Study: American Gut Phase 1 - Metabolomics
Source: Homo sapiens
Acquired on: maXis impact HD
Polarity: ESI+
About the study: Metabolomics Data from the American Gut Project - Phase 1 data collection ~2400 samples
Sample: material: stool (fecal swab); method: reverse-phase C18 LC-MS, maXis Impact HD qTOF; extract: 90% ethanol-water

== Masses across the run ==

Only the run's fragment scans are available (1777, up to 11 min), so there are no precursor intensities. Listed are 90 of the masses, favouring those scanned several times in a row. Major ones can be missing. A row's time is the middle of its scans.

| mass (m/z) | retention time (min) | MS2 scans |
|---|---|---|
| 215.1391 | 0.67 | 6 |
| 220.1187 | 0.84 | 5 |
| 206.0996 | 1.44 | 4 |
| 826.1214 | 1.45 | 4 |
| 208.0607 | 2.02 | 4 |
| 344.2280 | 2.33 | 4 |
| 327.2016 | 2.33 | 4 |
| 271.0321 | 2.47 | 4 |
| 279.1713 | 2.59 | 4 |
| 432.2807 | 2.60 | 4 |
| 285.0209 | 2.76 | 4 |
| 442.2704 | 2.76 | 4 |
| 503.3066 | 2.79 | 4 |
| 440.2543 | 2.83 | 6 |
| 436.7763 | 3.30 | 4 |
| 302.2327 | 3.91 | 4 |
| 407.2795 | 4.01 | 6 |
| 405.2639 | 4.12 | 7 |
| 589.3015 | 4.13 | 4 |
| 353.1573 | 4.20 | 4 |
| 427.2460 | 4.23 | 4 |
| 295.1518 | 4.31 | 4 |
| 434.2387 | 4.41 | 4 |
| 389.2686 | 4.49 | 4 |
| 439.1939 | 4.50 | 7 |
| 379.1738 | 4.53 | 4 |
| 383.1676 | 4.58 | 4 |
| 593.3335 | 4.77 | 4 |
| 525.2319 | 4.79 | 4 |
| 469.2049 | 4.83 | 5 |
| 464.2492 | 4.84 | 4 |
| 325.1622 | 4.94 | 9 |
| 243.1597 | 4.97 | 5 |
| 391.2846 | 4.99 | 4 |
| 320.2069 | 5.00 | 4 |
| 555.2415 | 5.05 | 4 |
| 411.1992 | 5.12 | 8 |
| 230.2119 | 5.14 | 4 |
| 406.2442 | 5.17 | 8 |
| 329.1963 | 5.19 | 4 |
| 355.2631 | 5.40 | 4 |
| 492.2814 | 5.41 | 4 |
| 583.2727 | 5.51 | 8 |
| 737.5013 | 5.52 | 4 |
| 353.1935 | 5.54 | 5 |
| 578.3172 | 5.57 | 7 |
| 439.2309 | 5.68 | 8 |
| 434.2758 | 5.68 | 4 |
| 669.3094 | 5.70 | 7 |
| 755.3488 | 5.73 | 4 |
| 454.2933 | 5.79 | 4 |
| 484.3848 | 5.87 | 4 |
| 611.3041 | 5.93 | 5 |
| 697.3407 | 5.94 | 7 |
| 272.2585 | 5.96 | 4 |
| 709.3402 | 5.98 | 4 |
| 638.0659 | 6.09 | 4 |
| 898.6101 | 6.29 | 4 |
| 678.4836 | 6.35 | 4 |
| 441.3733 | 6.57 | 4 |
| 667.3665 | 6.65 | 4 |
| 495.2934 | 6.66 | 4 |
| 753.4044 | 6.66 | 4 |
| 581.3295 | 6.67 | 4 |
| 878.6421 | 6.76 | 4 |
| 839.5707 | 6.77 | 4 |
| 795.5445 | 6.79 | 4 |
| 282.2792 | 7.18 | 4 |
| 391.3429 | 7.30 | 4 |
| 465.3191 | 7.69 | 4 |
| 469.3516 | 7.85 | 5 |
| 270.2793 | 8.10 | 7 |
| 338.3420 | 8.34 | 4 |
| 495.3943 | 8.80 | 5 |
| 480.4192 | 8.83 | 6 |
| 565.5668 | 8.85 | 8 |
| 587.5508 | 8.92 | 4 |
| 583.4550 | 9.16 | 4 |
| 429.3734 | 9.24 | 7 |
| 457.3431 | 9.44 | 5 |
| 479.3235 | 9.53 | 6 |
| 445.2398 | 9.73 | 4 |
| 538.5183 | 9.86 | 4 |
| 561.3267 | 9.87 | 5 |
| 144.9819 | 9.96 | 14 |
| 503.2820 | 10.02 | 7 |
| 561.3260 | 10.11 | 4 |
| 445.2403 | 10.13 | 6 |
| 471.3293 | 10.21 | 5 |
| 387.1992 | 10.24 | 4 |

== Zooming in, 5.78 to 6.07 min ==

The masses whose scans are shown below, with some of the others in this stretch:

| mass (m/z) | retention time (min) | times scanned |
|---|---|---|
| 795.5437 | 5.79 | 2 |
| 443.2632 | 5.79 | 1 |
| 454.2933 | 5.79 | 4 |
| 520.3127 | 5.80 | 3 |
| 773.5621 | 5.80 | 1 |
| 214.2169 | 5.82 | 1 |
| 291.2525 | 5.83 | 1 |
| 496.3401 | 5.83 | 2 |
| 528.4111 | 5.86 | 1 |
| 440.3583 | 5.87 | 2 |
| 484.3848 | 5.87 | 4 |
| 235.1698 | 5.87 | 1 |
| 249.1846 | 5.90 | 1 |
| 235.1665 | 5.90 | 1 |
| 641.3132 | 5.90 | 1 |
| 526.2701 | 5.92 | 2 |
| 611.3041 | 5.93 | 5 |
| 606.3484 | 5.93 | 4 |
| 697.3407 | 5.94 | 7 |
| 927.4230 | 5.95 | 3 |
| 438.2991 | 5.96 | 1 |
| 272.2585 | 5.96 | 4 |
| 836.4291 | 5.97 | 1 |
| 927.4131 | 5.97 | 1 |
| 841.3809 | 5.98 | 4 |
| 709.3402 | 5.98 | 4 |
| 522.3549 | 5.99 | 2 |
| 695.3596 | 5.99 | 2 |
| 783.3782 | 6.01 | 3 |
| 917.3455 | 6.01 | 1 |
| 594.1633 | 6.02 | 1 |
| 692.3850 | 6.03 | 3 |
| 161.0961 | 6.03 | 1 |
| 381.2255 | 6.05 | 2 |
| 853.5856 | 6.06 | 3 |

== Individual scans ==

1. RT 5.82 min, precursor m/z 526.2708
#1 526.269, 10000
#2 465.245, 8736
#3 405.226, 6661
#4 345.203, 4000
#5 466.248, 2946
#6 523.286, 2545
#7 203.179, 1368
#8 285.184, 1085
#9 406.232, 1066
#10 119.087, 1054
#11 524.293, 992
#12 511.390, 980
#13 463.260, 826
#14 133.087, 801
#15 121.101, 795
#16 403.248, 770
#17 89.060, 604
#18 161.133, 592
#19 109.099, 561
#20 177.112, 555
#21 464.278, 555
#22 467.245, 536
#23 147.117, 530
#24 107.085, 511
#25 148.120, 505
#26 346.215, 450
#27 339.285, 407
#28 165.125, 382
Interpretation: By mass alone: 161.133 C12H17+, 147.117 C11H15+, 121.101 C9H13+, 89.060 C4H9O2+.

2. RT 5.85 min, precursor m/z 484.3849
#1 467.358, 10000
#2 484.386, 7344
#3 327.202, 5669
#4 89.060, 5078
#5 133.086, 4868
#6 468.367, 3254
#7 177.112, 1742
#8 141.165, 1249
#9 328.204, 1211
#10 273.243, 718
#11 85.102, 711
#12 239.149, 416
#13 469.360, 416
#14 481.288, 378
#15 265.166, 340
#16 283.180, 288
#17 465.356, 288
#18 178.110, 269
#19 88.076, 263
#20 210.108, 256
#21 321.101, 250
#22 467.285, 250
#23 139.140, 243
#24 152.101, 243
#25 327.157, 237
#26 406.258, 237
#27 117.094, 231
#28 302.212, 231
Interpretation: Tentatively CCCCCCCCCCOCCOCCOCCOCCOCCOCCOCCO or a related isomer (C24H50O8, [M+NH4]+). (p = 0.57). Class: Organooxygen compounds.
Assigned peaks: m/z 484.386 precursor; m/z 467.358 C24H51O8+ loss of NH3; m/z 327.202 C14H31O8+; m/z 239.149 C10H23O6+; m/z 177.112 C8H17O4+; m/z 89.060 C4H9O2+; m/z 85.102 C6H13+

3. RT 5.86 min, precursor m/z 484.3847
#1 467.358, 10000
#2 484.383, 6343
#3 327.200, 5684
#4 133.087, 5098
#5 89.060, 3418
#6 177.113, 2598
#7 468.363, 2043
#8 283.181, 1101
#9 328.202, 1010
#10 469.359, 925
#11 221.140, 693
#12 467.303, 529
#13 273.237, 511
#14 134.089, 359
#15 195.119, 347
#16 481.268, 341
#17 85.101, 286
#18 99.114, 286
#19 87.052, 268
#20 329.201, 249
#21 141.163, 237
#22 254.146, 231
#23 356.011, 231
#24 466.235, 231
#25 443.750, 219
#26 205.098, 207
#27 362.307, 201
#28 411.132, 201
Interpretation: Ion formula probably C24H54NO8+. A better scan would help confirm this. (p = 0.73).
Ranked candidates for C24H50O8 [M+NH4]+: CCCCCCCCCCOCCOCCOCCOCCOCCOCCOCCO 0.27; CCCCCCCCCCC(O)COCCOCCOCCOCCOCCOCCO 0.04; none of these 0.69
Assigned peaks: m/z 484.383 precursor; m/z 467.358 C24H51O8+ loss of NH3; m/z 327.200 C14H31O8+; m/z 177.113 C8H17O4+; m/z 89.060 C4H9O2+

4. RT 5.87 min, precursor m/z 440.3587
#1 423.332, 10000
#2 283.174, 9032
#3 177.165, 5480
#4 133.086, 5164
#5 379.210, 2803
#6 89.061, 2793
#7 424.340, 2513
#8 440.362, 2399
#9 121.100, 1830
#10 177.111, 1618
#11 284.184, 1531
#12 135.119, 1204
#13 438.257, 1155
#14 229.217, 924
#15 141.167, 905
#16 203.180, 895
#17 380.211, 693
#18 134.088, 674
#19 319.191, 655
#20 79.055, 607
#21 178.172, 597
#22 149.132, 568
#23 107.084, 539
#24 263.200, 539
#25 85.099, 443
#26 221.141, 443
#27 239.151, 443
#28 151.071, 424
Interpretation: C22H50NO7+; most likely C22H46O7 as [M+NH4]+. No structure assigned. (p = 0.92). Class: Organooxygen compounds. A better scan would help confirm this.
Ranked candidates for C22H46O7 [M+NH4]+: CCCCCCCCCCOCCOCCOCCOCCOCCOCCO 0.37; CCCCCCCCC(C)OCCOCCOCCOCCOCCOCCO (in silico) 0.04; CCCCCC(CCC)COCCOCCOCCOCCOCCOCCO 0.04; none of these 0.55
Assigned peaks: m/z 440.362 precursor; m/z 423.332 C22H47O7+ loss of NH3; m/z 283.174 C12H27O7+; m/z 229.217 C14H29O2+; m/z 203.180 C15H23+; m/z 177.165 C13H21+; m/z 149.132 C11H17+; m/z 79.055 C6H7+

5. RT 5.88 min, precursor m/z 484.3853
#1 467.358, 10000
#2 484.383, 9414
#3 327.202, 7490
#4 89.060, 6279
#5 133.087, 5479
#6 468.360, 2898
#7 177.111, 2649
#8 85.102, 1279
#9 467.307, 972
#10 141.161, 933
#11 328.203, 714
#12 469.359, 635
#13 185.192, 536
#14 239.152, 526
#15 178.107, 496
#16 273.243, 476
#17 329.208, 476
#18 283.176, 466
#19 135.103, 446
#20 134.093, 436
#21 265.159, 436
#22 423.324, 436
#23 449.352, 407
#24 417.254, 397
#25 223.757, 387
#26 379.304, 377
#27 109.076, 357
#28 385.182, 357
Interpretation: Tentatively CCCCCCCCCCOCCOCCOCCOCCOCCOCCOCCO or a related isomer (C24H50O8, [M+NH4]+). (p = 0.57). Class: Organooxygen compounds.
Assigned peaks: m/z 484.383 precursor; m/z 467.358 C24H51O8+ loss of NH3; m/z 327.202 C14H31O8+; m/z 283.176 C12H27O7+; m/z 178.107 C7H16NO4+; m/z 177.111 C8H17O4+; m/z 135.103 C6H15O3+; m/z 89.060 C4H9O2+; m/z 85.102 C6H13+

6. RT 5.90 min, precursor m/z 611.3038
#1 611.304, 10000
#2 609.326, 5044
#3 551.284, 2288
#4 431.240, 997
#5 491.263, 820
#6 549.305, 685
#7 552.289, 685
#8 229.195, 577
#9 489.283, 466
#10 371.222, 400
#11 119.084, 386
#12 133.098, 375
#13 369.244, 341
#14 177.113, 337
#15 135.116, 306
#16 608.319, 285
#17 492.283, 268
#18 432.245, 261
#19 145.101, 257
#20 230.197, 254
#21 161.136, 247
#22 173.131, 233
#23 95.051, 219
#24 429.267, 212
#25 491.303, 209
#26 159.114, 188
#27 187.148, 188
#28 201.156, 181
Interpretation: Ion formula probably C29H48NaO12+. A better scan would help confirm this.

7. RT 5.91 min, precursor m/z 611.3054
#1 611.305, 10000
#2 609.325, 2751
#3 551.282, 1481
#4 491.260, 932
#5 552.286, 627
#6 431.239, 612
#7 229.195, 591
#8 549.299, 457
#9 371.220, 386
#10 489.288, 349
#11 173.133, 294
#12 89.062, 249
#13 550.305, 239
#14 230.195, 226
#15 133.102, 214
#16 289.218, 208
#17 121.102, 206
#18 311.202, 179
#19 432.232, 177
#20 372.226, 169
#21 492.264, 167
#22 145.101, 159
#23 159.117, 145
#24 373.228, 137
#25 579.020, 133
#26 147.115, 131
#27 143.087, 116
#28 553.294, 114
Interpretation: Ion formula probably C29H48NaO12+. A better scan would help confirm this. (p = 0.82).
Assigned peaks: m/z 611.305 precursor; m/z 551.282 C27H44NaO10+ loss of C2H4O2; m/z 491.260 C25H40NaO8+; m/z 489.288 C28H41O7+; m/z 431.239 C23H36NaO6+; m/z 371.220 C21H32NaO4+; m/z 311.202 C21H27O2+; m/z 289.218 C19H29O2+; m/z 229.195 C17H25+; m/z 173.133 C13H17+; m/z 159.117 C12H15+; m/z 145.101 C11H13+; m/z 121.102 C9H13+

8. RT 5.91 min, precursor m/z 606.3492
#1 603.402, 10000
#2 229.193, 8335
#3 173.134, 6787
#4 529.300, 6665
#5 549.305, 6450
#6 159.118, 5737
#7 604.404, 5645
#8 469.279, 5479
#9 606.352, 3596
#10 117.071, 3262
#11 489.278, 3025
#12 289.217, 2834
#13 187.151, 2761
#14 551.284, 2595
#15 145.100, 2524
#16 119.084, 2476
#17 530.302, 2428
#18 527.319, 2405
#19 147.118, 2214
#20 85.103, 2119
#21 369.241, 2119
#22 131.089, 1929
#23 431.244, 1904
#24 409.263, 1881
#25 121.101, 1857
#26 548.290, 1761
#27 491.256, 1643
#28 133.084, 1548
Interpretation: Ion formula probably C29H52NO12+. A better scan would help confirm this.

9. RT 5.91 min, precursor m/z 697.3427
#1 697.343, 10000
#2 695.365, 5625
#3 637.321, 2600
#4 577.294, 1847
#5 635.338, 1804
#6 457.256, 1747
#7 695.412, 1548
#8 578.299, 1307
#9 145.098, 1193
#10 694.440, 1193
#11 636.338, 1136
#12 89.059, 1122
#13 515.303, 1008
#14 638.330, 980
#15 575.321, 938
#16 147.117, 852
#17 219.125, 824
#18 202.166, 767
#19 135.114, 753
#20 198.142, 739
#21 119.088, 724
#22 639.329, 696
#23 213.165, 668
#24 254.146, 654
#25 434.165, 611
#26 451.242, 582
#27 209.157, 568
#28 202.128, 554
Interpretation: Ion formula probably C33H54NaO14+. A better scan would help confirm this.

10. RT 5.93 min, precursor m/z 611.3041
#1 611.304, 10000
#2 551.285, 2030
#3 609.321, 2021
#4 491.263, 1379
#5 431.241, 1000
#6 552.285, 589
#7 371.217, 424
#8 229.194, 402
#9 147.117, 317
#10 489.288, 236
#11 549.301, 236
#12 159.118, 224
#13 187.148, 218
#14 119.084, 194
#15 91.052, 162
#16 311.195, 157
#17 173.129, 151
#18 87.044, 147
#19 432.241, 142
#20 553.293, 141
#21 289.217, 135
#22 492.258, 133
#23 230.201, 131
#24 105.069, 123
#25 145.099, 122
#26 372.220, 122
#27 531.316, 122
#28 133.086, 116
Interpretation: Ion formula probably C29H48NaO12+. A better scan would help confirm this. (p = 0.86).
Assigned peaks: m/z 611.304 precursor; m/z 549.301 C28H46NaO9+ loss of CH2O3; m/z 489.288 C28H41O7+; m/z 431.241 C23H36NaO6+; m/z 289.217 C19H29O2+; m/z 187.148 C14H19+; m/z 147.117 C11H15+; m/z 105.069 C8H9+; m/z 87.044 C4H7O2+

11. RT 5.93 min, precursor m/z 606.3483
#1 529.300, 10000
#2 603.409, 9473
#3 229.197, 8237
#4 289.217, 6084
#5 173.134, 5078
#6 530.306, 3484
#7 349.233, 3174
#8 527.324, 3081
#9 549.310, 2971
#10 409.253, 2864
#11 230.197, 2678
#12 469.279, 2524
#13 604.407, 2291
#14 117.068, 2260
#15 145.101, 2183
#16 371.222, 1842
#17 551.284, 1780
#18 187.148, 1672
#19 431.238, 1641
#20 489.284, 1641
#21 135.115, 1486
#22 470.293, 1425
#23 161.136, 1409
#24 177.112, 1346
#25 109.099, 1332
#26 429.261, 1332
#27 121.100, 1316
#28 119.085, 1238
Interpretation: Ion formula probably C29H52NO12+. A better scan would help confirm this. (p = 0.77).
Assigned peaks: m/z 529.300 C27H45O10+ loss of C2H7NO2; m/z 527.324 C28H47O9+ loss of CH5NO3; m/z 489.284 C28H41O7+; m/z 470.293 C28H40NO5+; m/z 469.279 C25H41O8+; m/z 289.217 C19H29O2+; m/z 229.197 C17H25+; m/z 187.148 C14H19+; m/z 177.112 C8H17O4+; m/z 173.134 C13H17+; m/z 145.101 C11H13+; m/z 119.085 C9H11+

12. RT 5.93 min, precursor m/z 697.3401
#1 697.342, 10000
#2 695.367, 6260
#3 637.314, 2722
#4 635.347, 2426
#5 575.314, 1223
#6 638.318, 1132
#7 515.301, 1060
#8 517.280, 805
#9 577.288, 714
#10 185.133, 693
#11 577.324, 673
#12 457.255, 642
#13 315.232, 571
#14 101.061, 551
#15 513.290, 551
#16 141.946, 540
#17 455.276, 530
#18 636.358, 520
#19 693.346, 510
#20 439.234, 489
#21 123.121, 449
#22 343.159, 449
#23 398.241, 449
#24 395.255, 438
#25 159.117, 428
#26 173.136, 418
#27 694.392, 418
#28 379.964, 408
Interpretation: Ion formula probably C33H54NaO14+. A better scan would help confirm this.

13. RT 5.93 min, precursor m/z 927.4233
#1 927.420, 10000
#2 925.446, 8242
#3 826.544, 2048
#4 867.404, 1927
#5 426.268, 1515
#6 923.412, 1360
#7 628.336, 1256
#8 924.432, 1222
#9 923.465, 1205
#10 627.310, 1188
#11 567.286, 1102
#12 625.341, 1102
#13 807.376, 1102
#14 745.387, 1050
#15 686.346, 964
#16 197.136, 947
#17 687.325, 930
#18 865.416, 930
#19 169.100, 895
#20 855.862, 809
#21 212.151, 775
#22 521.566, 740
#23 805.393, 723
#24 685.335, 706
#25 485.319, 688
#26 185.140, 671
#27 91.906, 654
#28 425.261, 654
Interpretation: Ion formula probably C43H68NaO20+. A better scan would help confirm this.

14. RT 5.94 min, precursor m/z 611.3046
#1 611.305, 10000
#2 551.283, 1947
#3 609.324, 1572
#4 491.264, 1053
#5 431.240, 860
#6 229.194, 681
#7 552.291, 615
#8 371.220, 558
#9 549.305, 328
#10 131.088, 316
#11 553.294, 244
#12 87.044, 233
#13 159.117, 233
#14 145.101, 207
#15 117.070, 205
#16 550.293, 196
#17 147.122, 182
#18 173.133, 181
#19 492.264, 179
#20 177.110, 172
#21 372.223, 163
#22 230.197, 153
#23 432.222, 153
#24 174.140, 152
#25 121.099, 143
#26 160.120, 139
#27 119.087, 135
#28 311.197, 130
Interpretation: Ion formula probably C29H48NaO12+. A better scan would help confirm this. (p = 0.86).
Assigned peaks: m/z 611.305 precursor; m/z 551.283 C27H44NaO10+ loss of C2H4O2; m/z 549.305 C28H46NaO9+ loss of CH2O3; m/z 431.240 C23H36NaO6+; m/z 371.220 C21H32NaO4+; m/z 173.133 C13H17+; m/z 159.117 C12H15+; m/z 145.101 C11H13+; m/z 117.070 C9H9+; m/z 87.044 C4H7O2+

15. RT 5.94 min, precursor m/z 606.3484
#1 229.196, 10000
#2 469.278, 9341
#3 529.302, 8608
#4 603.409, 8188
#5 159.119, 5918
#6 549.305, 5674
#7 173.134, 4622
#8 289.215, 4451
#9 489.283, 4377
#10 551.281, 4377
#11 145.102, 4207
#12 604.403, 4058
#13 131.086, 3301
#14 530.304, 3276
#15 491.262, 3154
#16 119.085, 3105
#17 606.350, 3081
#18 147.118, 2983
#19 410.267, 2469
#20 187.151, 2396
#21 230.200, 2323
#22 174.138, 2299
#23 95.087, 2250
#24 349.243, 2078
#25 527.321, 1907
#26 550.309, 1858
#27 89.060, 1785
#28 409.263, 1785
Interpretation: Ion formula probably C29H52NO12+. A better scan would help confirm this.

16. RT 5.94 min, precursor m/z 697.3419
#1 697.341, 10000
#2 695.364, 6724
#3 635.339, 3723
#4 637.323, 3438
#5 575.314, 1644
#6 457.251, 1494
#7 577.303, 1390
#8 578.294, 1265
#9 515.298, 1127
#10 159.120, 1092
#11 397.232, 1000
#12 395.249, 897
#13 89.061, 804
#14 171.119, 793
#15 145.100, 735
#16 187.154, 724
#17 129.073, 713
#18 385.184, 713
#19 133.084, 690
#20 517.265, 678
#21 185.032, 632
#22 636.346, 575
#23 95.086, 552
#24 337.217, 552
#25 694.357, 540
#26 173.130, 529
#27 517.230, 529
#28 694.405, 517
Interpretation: Ion formula probably C33H54NaO14+. A better scan would help confirm this.

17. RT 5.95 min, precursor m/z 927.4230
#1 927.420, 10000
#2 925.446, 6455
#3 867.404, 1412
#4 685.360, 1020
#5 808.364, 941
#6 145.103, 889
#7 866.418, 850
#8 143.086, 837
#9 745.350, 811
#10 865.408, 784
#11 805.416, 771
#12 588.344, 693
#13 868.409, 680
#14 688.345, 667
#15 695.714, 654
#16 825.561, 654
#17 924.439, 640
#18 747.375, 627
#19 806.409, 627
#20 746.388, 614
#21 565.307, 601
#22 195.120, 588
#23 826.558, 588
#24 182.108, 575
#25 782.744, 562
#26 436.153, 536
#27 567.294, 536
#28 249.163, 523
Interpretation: Ion formula probably C43H68NaO20+. A better scan would help confirm this.

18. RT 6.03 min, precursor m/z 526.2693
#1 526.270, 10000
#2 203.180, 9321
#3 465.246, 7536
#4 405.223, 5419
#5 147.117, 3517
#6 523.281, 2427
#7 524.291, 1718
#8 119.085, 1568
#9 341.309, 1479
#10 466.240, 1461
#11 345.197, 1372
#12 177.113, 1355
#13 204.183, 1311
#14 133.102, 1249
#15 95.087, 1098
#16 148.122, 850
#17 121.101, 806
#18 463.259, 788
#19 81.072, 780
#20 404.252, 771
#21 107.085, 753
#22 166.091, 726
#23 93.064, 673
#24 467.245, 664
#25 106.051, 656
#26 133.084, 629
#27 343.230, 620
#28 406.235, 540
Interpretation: By mass alone: 147.117 C11H15+, 121.101 C9H13+, 119.085 C9H11+, 107.085 C8H11+, 106.051 C3H8NO3+.

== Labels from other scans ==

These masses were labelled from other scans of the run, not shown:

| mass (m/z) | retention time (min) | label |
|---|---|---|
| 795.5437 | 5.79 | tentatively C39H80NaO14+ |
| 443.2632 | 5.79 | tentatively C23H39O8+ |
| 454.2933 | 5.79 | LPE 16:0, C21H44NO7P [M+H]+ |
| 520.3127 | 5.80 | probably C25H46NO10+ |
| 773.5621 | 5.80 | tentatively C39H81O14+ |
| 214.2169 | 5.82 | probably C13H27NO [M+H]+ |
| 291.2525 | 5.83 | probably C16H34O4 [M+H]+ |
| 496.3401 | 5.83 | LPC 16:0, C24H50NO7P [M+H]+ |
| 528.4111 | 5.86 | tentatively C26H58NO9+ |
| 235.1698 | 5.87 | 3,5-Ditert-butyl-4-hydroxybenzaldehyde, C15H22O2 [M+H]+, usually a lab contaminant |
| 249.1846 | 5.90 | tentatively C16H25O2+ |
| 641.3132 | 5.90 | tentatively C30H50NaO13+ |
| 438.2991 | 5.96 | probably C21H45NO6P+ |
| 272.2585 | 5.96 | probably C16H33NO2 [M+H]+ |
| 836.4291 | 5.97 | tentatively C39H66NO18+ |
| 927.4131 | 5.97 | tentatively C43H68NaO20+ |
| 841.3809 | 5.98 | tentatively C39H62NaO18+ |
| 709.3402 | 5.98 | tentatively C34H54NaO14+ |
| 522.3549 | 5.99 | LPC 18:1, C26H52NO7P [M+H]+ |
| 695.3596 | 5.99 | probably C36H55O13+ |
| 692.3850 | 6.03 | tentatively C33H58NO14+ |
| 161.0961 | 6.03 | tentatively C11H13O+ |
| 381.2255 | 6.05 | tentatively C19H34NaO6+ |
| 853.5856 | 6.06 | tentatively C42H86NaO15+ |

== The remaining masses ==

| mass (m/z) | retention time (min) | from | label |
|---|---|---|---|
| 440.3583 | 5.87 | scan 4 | probably C22H46O7 [M+NH4]+ |
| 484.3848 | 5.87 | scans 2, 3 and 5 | tentatively CCCCCCCCCCOCCOCCOCCOCCOCCOCCOCCO or an isomer, C24H50O8 [M+NH4]+, usually a lab contaminant |
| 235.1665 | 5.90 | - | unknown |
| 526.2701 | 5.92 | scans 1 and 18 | unknown |
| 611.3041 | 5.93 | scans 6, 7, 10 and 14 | tentatively C29H48NaO12+ |
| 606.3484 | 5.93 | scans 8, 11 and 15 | tentatively C29H52NO12+ |
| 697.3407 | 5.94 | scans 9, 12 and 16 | tentatively C33H54NaO14+ |
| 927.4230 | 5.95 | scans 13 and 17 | tentatively C43H68NaO20+ |
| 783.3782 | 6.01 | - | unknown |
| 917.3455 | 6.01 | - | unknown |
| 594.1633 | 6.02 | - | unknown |